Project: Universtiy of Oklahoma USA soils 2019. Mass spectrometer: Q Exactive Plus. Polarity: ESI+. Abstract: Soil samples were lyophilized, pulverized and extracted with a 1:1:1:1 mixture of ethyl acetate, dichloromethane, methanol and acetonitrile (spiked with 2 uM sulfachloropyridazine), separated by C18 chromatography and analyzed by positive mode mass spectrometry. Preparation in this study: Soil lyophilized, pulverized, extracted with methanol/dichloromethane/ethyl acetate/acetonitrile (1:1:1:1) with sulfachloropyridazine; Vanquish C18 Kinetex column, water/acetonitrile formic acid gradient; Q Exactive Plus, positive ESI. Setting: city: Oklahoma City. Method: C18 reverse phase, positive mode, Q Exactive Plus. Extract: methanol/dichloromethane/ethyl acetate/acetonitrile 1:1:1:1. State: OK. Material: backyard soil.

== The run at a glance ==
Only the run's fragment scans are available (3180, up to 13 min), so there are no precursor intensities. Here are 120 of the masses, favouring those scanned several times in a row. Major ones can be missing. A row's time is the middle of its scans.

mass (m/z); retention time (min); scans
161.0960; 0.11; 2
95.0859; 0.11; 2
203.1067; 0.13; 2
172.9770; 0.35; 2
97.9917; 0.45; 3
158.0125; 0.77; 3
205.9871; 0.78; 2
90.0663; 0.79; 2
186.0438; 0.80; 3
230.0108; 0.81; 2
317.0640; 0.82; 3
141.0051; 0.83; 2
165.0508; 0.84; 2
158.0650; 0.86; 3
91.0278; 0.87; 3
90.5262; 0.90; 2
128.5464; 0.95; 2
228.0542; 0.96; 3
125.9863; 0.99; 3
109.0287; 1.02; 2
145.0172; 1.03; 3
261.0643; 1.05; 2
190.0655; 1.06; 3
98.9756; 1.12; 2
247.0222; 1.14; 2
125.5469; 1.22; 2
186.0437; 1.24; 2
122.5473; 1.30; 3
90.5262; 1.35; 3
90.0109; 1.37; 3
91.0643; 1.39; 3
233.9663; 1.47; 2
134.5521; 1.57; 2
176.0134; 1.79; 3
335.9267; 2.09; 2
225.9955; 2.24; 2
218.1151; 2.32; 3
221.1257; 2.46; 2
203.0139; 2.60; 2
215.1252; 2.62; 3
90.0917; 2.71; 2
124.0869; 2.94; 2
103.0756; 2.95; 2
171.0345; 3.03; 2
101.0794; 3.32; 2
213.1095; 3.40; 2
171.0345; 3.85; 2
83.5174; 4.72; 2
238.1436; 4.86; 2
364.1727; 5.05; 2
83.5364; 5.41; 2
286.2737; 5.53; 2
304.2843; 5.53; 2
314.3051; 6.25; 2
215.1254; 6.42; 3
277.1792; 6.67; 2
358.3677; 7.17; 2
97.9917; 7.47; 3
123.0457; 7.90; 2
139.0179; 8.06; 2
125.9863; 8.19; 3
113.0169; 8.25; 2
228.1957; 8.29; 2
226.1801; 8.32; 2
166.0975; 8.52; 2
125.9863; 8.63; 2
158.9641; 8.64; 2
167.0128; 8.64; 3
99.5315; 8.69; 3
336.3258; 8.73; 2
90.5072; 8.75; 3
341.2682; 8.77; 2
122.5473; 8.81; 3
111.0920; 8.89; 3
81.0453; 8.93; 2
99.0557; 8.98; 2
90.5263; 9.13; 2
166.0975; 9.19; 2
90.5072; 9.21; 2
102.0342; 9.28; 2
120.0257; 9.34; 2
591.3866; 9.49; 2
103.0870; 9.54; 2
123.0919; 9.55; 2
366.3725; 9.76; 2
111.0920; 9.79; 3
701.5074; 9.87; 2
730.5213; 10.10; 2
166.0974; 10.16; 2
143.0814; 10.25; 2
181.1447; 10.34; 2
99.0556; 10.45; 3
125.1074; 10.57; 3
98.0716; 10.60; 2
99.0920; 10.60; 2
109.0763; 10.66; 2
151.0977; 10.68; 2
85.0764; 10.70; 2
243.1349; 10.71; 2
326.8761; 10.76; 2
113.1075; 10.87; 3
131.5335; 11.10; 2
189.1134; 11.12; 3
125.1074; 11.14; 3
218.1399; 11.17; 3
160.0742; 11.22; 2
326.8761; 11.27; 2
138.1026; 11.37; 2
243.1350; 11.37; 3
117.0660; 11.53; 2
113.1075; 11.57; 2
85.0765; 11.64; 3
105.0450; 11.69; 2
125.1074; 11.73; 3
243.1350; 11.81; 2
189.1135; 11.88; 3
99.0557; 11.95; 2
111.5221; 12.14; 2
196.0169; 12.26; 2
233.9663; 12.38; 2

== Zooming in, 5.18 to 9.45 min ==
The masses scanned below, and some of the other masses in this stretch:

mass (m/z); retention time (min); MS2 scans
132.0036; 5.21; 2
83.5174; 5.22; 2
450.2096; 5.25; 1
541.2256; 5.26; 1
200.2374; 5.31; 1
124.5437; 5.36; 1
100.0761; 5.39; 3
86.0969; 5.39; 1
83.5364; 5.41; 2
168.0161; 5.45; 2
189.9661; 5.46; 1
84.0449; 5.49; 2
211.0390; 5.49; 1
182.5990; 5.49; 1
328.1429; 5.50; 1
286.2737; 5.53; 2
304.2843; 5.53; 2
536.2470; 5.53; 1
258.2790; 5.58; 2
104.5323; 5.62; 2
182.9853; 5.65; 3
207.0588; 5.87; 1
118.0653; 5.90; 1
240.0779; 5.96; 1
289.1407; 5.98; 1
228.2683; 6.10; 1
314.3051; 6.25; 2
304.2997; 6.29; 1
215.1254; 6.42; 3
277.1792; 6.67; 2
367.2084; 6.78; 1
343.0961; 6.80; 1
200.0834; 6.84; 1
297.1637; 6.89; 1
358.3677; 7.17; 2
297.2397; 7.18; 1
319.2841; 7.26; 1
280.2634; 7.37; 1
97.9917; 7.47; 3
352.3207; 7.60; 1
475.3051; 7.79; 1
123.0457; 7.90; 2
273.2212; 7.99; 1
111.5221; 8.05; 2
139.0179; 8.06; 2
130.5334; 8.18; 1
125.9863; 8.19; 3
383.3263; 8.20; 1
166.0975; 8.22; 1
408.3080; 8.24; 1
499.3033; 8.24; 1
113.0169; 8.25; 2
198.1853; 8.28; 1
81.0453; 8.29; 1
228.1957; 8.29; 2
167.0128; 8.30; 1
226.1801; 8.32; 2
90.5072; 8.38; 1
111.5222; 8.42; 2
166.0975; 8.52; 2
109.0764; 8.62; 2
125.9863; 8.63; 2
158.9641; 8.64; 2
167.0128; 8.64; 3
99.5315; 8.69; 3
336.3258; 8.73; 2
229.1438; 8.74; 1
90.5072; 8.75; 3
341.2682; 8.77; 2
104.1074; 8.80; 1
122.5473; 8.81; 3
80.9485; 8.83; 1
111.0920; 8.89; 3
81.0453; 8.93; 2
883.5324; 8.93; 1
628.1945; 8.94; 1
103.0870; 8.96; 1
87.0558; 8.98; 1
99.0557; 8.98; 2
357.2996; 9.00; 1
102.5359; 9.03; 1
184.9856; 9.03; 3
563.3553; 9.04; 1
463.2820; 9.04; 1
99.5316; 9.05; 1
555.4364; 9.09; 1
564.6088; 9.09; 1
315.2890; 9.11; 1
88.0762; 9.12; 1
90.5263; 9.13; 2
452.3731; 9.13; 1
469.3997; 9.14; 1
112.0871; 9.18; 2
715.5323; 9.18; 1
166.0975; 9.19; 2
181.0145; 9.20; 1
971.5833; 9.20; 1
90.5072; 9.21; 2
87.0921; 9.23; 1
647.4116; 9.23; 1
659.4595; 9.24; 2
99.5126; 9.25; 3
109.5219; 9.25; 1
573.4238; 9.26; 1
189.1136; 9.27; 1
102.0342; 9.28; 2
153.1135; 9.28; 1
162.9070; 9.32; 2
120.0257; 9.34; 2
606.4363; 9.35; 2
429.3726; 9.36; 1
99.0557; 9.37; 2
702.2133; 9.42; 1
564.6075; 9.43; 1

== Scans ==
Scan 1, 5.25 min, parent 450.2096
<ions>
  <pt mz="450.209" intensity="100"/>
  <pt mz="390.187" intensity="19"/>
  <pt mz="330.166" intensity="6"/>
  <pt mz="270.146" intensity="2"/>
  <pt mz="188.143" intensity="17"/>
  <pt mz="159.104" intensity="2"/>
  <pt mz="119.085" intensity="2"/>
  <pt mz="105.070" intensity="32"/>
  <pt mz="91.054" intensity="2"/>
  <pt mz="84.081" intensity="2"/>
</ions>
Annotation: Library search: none. No formula scored well. By mass alone: 119.085 C9H11+, 105.070 C8H9+, 91.054 C7H7+, 84.081 C5H10N+.

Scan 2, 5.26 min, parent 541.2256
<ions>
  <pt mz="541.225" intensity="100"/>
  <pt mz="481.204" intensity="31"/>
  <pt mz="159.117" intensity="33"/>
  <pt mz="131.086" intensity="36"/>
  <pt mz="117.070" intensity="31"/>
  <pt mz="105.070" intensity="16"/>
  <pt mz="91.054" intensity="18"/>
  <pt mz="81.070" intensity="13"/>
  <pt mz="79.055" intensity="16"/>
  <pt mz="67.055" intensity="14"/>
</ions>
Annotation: C24H38NaO12+; most likely C24H38O12 as [M+Na]+. No structure assigned.
Structure candidates for C24H38O12 [M+Na]+, most likely first:
- 0.13 (3,5,7,9,11-pentaacetyloxy-10-methylundecyl) acetate, CC(=O)OCCC(CC(CC(CC(OC(C)=O)C(C)COC(C)=O)OC(C)=O)OC(C)=O)OC(C)=O
- 0.09 CC(=O)OCCC(CC(CC(CC(CC(C)OC(C)=O)OC(C)=O)OC(C)=O)OC(C)=O)OC(C)=O (in silico)
- 0.78 none of these
Annotated peaks:
- 67.055: C5H7+
- 79.055: C6H7+
- 81.070: C6H9+
- 91.054: C7H7+
- 105.070: C8H9+
- 117.070: C9H9+
- 131.086: C10H11+
- 159.117: C12H15+
- 481.204: C22H34NaO10+ loss of C2H4O2
- 541.225: precursor

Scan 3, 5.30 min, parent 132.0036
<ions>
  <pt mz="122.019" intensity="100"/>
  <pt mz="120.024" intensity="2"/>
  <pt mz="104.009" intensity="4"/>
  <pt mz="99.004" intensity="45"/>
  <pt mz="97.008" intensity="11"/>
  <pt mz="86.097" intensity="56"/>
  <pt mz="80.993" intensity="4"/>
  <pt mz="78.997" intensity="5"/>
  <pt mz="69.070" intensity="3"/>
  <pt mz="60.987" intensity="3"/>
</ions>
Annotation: Likely magnesium adduct ion: MgC4H5O2Na+.

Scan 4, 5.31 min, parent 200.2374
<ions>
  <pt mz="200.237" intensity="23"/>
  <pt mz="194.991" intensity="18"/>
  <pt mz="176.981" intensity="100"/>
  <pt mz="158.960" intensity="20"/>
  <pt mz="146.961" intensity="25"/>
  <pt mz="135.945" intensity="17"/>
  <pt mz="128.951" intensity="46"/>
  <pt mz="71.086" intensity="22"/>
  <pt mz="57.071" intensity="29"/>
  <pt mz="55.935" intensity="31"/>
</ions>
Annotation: Ion formula probably C13H30N+. The call may need more than this one scan. Much of the strong signal is not assigned to this ion.

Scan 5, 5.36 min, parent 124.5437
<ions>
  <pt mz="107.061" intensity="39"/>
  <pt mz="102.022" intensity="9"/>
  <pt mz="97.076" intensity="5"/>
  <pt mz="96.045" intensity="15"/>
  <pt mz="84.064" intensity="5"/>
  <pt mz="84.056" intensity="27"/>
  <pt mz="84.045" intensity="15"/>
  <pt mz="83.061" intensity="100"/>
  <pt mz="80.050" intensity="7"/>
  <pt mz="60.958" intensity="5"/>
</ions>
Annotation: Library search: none. No formula scored well.

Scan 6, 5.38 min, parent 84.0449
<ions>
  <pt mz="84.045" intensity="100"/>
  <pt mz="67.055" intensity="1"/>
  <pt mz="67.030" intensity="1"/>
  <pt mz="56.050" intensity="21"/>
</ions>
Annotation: Ion formula probably C4H6NO+.
Annotated peaks:
- 56.050: C3H6N+ loss of CO
- 84.045: precursor

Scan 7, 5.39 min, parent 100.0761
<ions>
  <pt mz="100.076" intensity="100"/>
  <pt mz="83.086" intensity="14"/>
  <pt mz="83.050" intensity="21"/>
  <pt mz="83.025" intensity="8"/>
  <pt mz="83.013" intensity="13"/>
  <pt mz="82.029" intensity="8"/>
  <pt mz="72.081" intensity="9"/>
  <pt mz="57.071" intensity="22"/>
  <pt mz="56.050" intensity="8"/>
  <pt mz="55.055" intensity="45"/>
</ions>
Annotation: C5H10NO+; most likely C5H9NO as [M+H]+. No structure assigned.
Annotated peaks:
- 55.055: C4H7+ loss of CH3NO
- 56.050: C3H6N+ loss of C2H4O
- 57.071: C4H9+ loss of HNCO
- 72.081: C4H10N+ loss of CO
- 83.050: C5H7O+ loss of NH3
- 100.076: precursor

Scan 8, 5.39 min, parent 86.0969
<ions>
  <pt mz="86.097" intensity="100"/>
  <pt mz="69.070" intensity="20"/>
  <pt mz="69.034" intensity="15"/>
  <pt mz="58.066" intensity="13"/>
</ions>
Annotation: C5H12N+; most likely C5H11N as [M+H]+. No structure assigned.
Structure candidates for C5H11N [M+H]+, most likely first:
- 0.41 Piperidine, C1CCNCC1
- 0.10 3-methylbutan-1-imine, CC(C)CC=N
- 0.04 2-methylbutan-1-imine, CCC(C)C=N
- 0.45 none of these
Annotated peaks:
- 58.066: C3H8N+ loss of C2H4
- 69.070: C5H9+ loss of NH3
- 86.097: precursor

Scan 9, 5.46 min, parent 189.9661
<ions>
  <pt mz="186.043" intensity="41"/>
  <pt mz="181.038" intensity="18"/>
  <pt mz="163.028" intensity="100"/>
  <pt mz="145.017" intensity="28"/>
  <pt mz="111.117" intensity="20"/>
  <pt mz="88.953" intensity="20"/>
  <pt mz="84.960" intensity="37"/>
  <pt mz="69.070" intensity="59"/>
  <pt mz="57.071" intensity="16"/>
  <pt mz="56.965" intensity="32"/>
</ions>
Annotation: Reads as inorganic or metal-containing ion. A better scan would help confirm this.

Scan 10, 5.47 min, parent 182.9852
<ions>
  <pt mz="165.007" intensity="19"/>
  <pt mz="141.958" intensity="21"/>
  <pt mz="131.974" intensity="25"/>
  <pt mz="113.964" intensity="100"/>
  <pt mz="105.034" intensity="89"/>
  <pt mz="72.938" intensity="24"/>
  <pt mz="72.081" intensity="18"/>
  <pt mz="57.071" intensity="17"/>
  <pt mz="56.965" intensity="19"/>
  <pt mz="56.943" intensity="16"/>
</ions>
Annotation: Reads as inorganic or metal-containing ion.

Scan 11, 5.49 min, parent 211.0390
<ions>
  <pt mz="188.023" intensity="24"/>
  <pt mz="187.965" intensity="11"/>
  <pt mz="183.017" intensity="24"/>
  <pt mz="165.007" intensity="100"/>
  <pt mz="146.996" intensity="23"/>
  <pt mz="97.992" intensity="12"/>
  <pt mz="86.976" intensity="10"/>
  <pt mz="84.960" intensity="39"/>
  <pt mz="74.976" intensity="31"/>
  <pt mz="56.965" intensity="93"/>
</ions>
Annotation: Likely calcium adduct ion: CaC8H10N3Na+.

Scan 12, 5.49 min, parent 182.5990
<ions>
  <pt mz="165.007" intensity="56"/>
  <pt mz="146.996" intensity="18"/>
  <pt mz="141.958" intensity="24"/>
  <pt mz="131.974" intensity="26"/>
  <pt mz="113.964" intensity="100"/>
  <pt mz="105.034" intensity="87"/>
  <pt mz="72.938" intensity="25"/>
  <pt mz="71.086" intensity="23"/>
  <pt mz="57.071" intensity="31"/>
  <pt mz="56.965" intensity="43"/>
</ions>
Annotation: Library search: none. No formula scored well.

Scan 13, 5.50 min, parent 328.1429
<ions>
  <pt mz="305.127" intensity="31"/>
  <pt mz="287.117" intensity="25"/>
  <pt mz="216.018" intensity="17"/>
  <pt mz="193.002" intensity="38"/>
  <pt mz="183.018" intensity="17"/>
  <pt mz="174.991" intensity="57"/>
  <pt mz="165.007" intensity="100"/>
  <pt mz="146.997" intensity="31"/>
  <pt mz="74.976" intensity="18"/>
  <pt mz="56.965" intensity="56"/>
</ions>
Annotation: Likely calcium adduct ion: CaC14H26NO5+.

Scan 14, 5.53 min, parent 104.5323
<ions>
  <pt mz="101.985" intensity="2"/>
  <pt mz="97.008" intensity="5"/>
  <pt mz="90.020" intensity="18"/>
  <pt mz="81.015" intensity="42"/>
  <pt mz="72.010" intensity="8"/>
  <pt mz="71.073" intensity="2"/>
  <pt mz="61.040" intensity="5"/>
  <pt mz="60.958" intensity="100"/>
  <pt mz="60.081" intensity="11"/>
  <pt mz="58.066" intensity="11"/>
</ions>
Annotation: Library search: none. No formula scored well.

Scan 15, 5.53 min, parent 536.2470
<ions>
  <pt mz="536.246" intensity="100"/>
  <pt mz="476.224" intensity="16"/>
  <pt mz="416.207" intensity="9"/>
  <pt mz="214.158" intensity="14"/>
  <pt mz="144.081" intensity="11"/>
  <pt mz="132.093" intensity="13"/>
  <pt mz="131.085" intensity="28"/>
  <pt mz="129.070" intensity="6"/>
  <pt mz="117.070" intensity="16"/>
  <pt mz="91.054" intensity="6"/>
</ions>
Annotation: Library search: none. No formula scored well. By mass alone: 144.081 C10H10N+, 131.085 C10H11+, 129.070 C10H9+, 117.070 C9H9+, 91.054 C7H7+.

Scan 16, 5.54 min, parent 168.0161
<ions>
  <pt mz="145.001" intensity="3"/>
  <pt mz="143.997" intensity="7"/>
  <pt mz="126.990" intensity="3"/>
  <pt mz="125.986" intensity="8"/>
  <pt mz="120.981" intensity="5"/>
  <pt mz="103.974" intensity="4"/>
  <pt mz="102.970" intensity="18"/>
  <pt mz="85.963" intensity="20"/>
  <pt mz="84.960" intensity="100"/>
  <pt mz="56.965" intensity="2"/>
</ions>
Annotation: Reads as inorganic or metal-containing ion.

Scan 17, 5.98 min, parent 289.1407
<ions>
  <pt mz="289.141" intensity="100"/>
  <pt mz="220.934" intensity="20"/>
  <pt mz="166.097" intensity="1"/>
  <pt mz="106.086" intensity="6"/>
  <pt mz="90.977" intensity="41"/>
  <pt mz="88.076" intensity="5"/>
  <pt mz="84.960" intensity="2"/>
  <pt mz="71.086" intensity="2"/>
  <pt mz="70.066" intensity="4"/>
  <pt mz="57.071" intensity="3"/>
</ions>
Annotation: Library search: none. No formula scored well. By mass alone: 106.086 C4H12NO2+, 88.076 C4H10NO+, 70.066 C4H8N+, 57.071 C4H9+.

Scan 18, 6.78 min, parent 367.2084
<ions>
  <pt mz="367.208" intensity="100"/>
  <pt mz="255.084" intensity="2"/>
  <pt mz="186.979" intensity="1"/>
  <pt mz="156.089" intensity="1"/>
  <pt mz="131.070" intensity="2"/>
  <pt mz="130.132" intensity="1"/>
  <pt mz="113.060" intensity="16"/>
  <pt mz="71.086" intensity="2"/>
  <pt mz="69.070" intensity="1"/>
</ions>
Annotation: C18H32NaO6+; most likely C18H32O6 as [M+Na]+. No structure assigned.
Annotated peaks:
- 69.070: C5H9+
- 71.086: C5H11+
- 113.060: C6H9O2+
- 131.070: C6H11O3+
- 255.084: C10H16NaO6+
- 367.208: precursor

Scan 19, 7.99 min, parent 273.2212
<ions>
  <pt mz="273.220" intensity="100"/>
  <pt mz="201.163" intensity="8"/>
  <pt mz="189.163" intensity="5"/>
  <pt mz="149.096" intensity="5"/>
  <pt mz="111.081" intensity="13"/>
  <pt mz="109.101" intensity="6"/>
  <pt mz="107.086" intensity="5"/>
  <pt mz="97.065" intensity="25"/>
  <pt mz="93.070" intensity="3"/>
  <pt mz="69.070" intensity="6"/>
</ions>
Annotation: C19H29O+; most likely C19H28O as [M+H]+. No structure assigned.
Annotated peaks:
- 69.070: C5H9+
- 93.070: C7H9+
- 97.065: C6H9O+
- 107.086: C8H11+
- 109.101: C8H13+
- 111.081: C7H11O+
- 149.096: C10H13O+
- 189.163: C14H21+ loss of C5H8O
- 273.220: precursor

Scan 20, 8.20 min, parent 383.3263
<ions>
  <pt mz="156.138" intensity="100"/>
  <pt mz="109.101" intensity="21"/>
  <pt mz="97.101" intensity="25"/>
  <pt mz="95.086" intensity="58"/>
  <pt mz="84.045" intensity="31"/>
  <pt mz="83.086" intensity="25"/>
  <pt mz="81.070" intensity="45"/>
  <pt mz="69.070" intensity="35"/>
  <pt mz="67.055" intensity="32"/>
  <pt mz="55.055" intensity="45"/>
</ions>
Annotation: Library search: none. Ranked ion formulas (unconfirmed): C22H43N2O3+ 0.80. The first would be C22H42N2O3 as [M+H]+. Assuming C22H43N2O3+: fragment formulas: 156.138 C9H18NO+, 109.101 C8H13+, 97.101 C7H13+, 95.086 C7H11+, 84.045 C4H6NO+, 83.086 C6H11+, 81.070 C6H9+, 69.070 C5H9+, 67.055 C5H7+, 55.055 C4H7+.

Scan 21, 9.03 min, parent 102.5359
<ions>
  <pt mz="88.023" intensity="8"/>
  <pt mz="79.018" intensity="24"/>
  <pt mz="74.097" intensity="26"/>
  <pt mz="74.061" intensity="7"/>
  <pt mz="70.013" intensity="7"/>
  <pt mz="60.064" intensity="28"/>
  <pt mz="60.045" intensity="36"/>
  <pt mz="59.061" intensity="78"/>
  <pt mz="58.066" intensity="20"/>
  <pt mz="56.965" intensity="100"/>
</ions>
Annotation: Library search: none. No formula scored well.

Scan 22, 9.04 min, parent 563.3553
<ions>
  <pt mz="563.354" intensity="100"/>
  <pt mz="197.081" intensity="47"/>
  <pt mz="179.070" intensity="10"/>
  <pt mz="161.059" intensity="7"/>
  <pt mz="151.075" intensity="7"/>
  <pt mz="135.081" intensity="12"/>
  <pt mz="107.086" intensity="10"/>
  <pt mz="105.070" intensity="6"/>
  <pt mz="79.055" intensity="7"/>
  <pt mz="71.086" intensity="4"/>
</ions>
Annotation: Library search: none. No formula scored well. By mass alone: 135.081 C9H11O+, 107.086 C8H11+, 105.070 C8H9+, 79.055 C6H7+, 71.086 C5H11+.

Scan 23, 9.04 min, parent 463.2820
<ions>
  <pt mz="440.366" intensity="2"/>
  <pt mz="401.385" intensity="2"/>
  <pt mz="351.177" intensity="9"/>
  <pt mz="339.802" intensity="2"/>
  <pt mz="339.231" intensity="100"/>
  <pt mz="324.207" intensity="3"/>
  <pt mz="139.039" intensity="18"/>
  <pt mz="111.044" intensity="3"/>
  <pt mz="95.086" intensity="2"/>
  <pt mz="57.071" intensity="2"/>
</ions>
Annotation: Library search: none. Ranked ion formulas (unconfirmed): C23H44O7P+ 0.62; C28H40NaO4+ 0.09. The first would be C23H43O7P as [M+H]+. Assuming C23H44O7P+: fragments: 339.231 C16H36O5P+, 139.039 C7H7O3+.

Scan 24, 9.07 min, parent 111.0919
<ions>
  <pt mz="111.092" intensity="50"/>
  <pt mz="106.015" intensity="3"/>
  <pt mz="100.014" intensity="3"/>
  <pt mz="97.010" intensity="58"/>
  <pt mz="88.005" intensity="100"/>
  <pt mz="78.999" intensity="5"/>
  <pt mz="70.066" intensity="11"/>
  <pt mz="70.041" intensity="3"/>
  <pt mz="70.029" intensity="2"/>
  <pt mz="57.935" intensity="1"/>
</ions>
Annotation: The ion is C6H11N2+. A better scan would help confirm this. Much of the strong signal is not assigned to this ion.

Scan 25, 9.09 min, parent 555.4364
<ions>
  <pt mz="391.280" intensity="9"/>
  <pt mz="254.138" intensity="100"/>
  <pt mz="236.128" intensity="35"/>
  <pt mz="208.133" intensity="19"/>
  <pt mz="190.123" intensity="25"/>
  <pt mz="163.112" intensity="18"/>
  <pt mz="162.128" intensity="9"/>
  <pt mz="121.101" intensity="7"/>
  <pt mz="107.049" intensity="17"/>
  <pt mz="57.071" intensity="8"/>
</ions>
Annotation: Ion formula probably C31H59N2O6+.
Annotated peaks:
- 57.071: C4H9+
- 107.049: C7H7O+
- 121.101: C9H13+
- 162.128: C11H16N+
- 163.112: C11H15O+
- 190.123: C12H16NO+
- 208.133: C12H18NO2+
- 236.128: C13H18NO3+
- 254.138: C13H20NO4+
- 391.280: C19H39N2O6+

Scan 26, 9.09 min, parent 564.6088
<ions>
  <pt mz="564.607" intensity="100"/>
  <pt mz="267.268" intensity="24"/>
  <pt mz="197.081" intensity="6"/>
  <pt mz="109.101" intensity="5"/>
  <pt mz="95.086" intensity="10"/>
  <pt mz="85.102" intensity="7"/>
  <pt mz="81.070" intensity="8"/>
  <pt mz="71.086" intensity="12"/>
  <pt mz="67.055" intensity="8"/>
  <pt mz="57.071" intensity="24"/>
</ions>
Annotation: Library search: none. Ranked ion formulas (unconfirmed): C38H78NO+ 0.70. The first would be C38H77NO as [M+H]+. Assuming C38H78NO+: fragment formulas: 267.268 C18H35O+, 109.101 C8H13+, 95.086 C7H11+, 85.102 C6H13+, 81.070 C6H9+, 71.086 C5H11+, 67.055 C5H7+, 57.071 C4H9+.

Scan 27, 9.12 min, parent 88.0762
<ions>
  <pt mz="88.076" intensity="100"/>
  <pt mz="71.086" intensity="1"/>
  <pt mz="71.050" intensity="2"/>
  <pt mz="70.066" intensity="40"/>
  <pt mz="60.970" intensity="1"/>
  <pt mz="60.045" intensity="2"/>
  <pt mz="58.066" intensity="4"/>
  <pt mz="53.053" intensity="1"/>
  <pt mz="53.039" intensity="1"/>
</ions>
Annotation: C4H10NO+; most likely C4H9NO as [M+H]+. No structure assigned.
Structure candidates for C4H9NO [M+H]+, most likely first:
- 0.06 2-methylazetidin-2-ol, CC1(O)CCN1
- 0.05 3-aminobut-3-en-2-ol, C=C(N)C(C)O
- 0.03 1-imino-2-methylpropan-2-ol, CC(C)(O)C=N
- 0.86 none of these
Annotated peaks:
- 58.066: C3H8N+ loss of CH2O
- 60.045: C2H6NO+ loss of C2H4
- 70.066: C4H8N+ loss of H2O
- 71.050: C4H7O+ loss of NH3
- 88.076: precursor

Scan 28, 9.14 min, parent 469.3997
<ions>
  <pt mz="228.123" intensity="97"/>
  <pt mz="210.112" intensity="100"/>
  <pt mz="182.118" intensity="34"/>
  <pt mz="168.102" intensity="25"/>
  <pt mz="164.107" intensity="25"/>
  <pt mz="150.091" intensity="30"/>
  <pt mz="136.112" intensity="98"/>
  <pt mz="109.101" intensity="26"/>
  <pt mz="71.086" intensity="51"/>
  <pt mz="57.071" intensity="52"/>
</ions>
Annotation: Ion formula probably C27H53N2O4+.
Annotated peaks:
- 57.071: C4H9+
- 71.086: C5H11+
- 109.101: C8H13+
- 136.112: C9H14N+
- 150.091: C9H12NO+
- 164.107: C10H14NO+
- 168.102: C9H14NO2+
- 182.118: C10H16NO2+
- 210.112: C11H16NO3+
- 228.123: C11H18NO4+

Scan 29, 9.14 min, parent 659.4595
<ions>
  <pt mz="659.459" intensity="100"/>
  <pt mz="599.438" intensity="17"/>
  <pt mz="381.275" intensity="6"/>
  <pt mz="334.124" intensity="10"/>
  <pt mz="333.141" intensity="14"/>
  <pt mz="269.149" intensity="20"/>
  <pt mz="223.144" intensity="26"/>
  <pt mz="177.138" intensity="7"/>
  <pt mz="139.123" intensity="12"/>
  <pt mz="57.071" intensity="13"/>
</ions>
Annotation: Ion formula probably C36H64N2NaO7+.
Annotated peaks:
- 57.071: C4H9+
- 139.123: C8H15N2+
- 177.138: C11H17N2+
- 223.144: C12H19N2O2+
- 269.149: C13H21N2O4+
- 599.438: C34H60N2NaO5+ loss of C2H4O2
- 659.459: precursor

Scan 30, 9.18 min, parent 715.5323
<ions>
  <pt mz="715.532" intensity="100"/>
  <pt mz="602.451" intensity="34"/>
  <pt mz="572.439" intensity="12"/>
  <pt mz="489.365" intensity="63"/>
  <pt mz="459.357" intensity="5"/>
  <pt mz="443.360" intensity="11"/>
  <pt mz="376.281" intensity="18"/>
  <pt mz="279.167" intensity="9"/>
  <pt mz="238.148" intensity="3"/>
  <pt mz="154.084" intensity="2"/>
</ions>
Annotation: Ion formula probably C39H72N4NaO6+.
Annotated peaks:
- 572.439: C32H59N3NaO4+
- 602.451: C33H61N3NaO5+
- 715.532: precursor

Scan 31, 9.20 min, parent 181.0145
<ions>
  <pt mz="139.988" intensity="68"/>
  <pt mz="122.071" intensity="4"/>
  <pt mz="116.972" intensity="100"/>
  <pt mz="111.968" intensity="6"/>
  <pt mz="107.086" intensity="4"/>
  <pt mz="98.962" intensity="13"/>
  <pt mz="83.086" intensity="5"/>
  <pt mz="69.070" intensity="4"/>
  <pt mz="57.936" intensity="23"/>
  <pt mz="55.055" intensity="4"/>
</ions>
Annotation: Reads as inorganic or metal-containing ion.

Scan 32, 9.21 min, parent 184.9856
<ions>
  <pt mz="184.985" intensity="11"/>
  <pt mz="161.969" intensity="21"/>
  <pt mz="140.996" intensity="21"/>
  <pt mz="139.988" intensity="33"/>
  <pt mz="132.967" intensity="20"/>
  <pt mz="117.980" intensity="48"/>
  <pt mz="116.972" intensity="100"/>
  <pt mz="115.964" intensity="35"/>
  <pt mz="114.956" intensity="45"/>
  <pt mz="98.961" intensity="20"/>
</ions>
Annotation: Reads as inorganic or metal-containing ion.

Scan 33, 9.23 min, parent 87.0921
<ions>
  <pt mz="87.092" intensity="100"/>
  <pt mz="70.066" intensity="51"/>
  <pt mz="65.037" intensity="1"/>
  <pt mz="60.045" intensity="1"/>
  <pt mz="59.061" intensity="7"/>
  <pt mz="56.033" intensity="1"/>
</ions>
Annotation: Tentatively Piperazine, C1CNCCN1 (C4H10N2, [M+H]+).
Structure candidates for C4H10N2 [M+H]+, most likely first:
- 0.69 Piperazine, C1CNCCN1
- 0.04 pyrrolidin-3-amine, NC1CCNC1
- 0.27 none of these
Annotated peaks:
- 59.061: C2H7N2+ loss of C2H4
- 70.066: C4H8N+ loss of NH3
- 87.092: precursor

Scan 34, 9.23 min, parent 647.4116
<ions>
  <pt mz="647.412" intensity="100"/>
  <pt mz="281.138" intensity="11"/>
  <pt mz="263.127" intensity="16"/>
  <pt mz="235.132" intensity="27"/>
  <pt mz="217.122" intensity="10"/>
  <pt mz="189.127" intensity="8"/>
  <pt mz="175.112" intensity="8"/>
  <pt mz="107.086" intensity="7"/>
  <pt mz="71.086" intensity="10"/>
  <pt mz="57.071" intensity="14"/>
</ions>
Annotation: Ion formula probably C35H60NaO9+. A better scan would help confirm this.
Annotated peaks:
- 57.071: C4H9+
- 71.086: C5H11+
- 107.086: C8H11+
- 175.112: C12H15O+
- 217.122: C14H17O2+
- 235.132: C14H19O3+
- 647.412: precursor

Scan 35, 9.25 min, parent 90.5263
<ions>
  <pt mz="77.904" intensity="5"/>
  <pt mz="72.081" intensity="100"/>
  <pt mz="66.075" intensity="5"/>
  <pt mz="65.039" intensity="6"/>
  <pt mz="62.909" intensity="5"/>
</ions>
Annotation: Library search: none. No formula scored well.

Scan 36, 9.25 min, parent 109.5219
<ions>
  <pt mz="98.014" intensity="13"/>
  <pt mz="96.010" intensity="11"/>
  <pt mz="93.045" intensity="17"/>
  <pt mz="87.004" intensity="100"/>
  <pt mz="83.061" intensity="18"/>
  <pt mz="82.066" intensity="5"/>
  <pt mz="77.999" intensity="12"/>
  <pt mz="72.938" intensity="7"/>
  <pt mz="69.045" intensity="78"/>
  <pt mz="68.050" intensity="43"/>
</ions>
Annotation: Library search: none. No formula scored well.

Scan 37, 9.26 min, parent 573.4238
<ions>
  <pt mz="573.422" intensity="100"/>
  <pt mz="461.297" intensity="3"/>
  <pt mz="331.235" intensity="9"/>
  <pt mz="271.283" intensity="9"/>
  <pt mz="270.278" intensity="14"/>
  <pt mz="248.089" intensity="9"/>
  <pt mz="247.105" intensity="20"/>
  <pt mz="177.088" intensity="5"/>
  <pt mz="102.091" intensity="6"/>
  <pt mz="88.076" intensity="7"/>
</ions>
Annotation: Ion formula probably C32H58N2NaO5+. This ion alone may not settle the call.
Annotated peaks:
- 88.076: C4H10NO+
- 102.091: C5H12NO+
- 247.105: C11H16N2NaO3+
- 248.089: C11H15NNaO4+
- 573.422: precursor

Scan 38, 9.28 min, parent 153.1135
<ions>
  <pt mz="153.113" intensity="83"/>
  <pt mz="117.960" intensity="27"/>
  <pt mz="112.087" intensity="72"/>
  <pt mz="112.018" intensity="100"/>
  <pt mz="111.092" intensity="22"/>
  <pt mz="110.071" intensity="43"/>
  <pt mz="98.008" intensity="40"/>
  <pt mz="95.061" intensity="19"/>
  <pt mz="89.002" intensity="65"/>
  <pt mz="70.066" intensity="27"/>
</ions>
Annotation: The ion is C7H13N4+.
Annotated peaks:
- 70.066: C4H8N+ loss of C3H5N3
- 95.061: C5H7N2+ loss of C2H6N2
- 110.071: C5H8N3+ loss of C2H5N
- 111.092: C6H11N2+ loss of CH2N2
- 112.087: C5H10N3+ loss of C2H3N
- 153.113: precursor

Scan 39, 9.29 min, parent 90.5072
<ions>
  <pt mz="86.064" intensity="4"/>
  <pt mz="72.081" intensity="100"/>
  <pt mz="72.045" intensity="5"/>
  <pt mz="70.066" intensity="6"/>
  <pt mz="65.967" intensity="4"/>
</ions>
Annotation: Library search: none. No formula scored well.

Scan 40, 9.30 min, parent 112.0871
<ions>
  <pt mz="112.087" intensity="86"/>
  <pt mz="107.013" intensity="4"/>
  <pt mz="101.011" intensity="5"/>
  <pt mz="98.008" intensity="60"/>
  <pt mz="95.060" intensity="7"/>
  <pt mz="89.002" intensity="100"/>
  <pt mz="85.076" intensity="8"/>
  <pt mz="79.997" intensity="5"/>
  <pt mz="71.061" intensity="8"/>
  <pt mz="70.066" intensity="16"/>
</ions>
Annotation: C5H10N3+; most likely C5H9N3 as [M+H]+. No structure assigned. Much of the strong signal is not assigned to this ion.

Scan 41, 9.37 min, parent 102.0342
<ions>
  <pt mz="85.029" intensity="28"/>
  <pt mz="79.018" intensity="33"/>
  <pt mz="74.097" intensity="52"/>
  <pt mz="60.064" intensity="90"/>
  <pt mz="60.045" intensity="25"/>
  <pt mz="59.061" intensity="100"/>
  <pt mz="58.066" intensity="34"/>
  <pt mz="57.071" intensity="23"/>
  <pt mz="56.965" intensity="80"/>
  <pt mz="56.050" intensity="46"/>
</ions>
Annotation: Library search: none. No formula scored well.

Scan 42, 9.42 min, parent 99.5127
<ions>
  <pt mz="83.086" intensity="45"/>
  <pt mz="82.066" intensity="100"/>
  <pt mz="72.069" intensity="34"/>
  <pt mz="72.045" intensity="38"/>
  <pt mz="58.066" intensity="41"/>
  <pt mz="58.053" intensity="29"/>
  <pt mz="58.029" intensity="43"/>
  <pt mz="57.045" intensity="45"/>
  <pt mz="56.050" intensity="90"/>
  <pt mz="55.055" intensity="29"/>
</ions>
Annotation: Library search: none. No formula scored well.

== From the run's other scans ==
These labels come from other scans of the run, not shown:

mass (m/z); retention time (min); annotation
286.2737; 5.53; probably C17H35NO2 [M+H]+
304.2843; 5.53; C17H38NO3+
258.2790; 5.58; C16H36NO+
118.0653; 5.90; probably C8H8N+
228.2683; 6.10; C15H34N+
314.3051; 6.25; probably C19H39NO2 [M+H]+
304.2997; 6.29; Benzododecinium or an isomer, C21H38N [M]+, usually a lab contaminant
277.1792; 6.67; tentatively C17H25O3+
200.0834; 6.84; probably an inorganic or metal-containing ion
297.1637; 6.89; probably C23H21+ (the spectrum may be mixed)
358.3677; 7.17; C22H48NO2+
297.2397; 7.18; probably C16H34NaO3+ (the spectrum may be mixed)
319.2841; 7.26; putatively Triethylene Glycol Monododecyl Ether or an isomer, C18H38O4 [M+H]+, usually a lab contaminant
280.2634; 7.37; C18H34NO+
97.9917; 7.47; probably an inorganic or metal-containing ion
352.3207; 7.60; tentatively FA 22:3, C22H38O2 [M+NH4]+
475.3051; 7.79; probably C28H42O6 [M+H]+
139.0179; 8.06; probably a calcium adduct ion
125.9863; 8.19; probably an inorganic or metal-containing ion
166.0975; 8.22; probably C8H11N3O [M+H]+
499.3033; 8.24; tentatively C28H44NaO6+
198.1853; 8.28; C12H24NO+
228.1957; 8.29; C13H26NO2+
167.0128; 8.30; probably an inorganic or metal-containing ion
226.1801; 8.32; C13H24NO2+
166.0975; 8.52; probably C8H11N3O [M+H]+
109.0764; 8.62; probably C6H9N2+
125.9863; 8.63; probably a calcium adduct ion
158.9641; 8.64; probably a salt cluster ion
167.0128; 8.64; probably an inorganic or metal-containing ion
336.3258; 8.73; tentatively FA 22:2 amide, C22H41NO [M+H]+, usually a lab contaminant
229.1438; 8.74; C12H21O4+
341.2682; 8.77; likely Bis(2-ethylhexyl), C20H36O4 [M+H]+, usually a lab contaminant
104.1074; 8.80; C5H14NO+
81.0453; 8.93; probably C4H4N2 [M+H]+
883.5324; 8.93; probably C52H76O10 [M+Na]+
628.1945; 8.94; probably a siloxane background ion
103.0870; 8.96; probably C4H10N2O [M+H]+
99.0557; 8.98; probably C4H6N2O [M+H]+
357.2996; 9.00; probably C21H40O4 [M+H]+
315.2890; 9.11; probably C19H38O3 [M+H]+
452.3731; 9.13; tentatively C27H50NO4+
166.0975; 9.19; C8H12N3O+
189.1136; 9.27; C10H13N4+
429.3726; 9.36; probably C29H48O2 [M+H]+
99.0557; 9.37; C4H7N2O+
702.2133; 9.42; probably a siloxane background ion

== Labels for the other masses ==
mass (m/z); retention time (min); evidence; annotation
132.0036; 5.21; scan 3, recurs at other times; probably a magnesium adduct ion (perhaps background, or a peak's tail)
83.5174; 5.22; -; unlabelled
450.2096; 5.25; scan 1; unlabelled
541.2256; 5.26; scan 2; probably C24H38O12 [M+Na]+
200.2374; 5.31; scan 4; tentatively C13H30N+ (the spectrum may be mixed)
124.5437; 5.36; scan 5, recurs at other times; unlabelled (perhaps background, or a peak's tail)
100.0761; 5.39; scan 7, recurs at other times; probably C5H9NO [M+H]+ (perhaps background, or a peak's tail)
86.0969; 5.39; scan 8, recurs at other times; probably C5H11N [M+H]+ (perhaps background, or a peak's tail)
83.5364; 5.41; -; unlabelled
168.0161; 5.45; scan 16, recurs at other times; probably an inorganic or metal-containing ion (perhaps background, or a peak's tail)
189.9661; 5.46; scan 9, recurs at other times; probably an inorganic or metal-containing ion (perhaps background, or a peak's tail)
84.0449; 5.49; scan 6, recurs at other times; tentatively C4H6NO+ (perhaps background, or a peak's tail)
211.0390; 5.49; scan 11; probably a calcium adduct ion
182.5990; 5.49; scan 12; unlabelled
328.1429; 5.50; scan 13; probably a calcium adduct ion
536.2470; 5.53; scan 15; unlabelled
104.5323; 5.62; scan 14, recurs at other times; unlabelled (perhaps background, or a peak's tail)
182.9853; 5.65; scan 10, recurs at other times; probably an inorganic or metal-containing ion (perhaps background, or a peak's tail)
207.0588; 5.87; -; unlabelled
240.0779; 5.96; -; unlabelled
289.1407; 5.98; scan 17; unlabelled
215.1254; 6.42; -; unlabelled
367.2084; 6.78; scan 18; probably C18H32O6 [M+Na]+
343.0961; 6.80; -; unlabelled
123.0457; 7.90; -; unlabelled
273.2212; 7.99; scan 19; probably C19H28O [M+H]+
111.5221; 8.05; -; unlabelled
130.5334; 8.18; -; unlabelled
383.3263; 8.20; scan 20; unlabelled
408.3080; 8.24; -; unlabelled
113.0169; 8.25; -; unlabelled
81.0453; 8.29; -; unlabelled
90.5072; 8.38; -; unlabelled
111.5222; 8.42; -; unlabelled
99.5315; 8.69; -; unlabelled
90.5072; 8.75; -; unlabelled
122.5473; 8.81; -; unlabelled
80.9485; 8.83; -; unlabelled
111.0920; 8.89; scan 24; probably C6H11N2+ (the spectrum may be mixed)
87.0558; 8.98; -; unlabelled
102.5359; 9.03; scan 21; unlabelled
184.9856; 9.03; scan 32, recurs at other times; probably an inorganic or metal-containing ion (perhaps background, or a peak's tail)
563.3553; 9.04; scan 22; unlabelled
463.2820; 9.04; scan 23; unlabelled
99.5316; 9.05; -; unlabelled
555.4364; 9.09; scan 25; tentatively C31H59N2O6+
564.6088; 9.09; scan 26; unlabelled
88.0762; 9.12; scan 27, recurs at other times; probably C4H9NO [M+H]+ (perhaps background, or a peak's tail)
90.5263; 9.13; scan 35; unlabelled
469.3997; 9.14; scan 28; tentatively C27H53N2O4+
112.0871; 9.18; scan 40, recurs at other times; probably C5H9N3 [M+H]+ (the spectrum may be mixed) (perhaps background, or a peak's tail)
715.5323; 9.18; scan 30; tentatively C39H72N4NaO6+
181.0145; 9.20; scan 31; probably an inorganic or metal-containing ion
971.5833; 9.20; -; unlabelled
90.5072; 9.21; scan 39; unlabelled
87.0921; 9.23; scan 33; tentatively Piperazine, C4H10N2 [M+H]+
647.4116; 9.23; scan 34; tentatively C35H60NaO9+
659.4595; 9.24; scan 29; tentatively C36H64N2NaO7+
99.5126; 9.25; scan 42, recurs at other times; unlabelled (perhaps background, or a peak's tail)
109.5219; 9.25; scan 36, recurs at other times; unlabelled (perhaps background, or a peak's tail)
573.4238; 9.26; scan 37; tentatively C32H58N2NaO5+
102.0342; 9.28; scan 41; unlabelled
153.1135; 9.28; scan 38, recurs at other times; C7H13N4+ (perhaps background, or a peak's tail)
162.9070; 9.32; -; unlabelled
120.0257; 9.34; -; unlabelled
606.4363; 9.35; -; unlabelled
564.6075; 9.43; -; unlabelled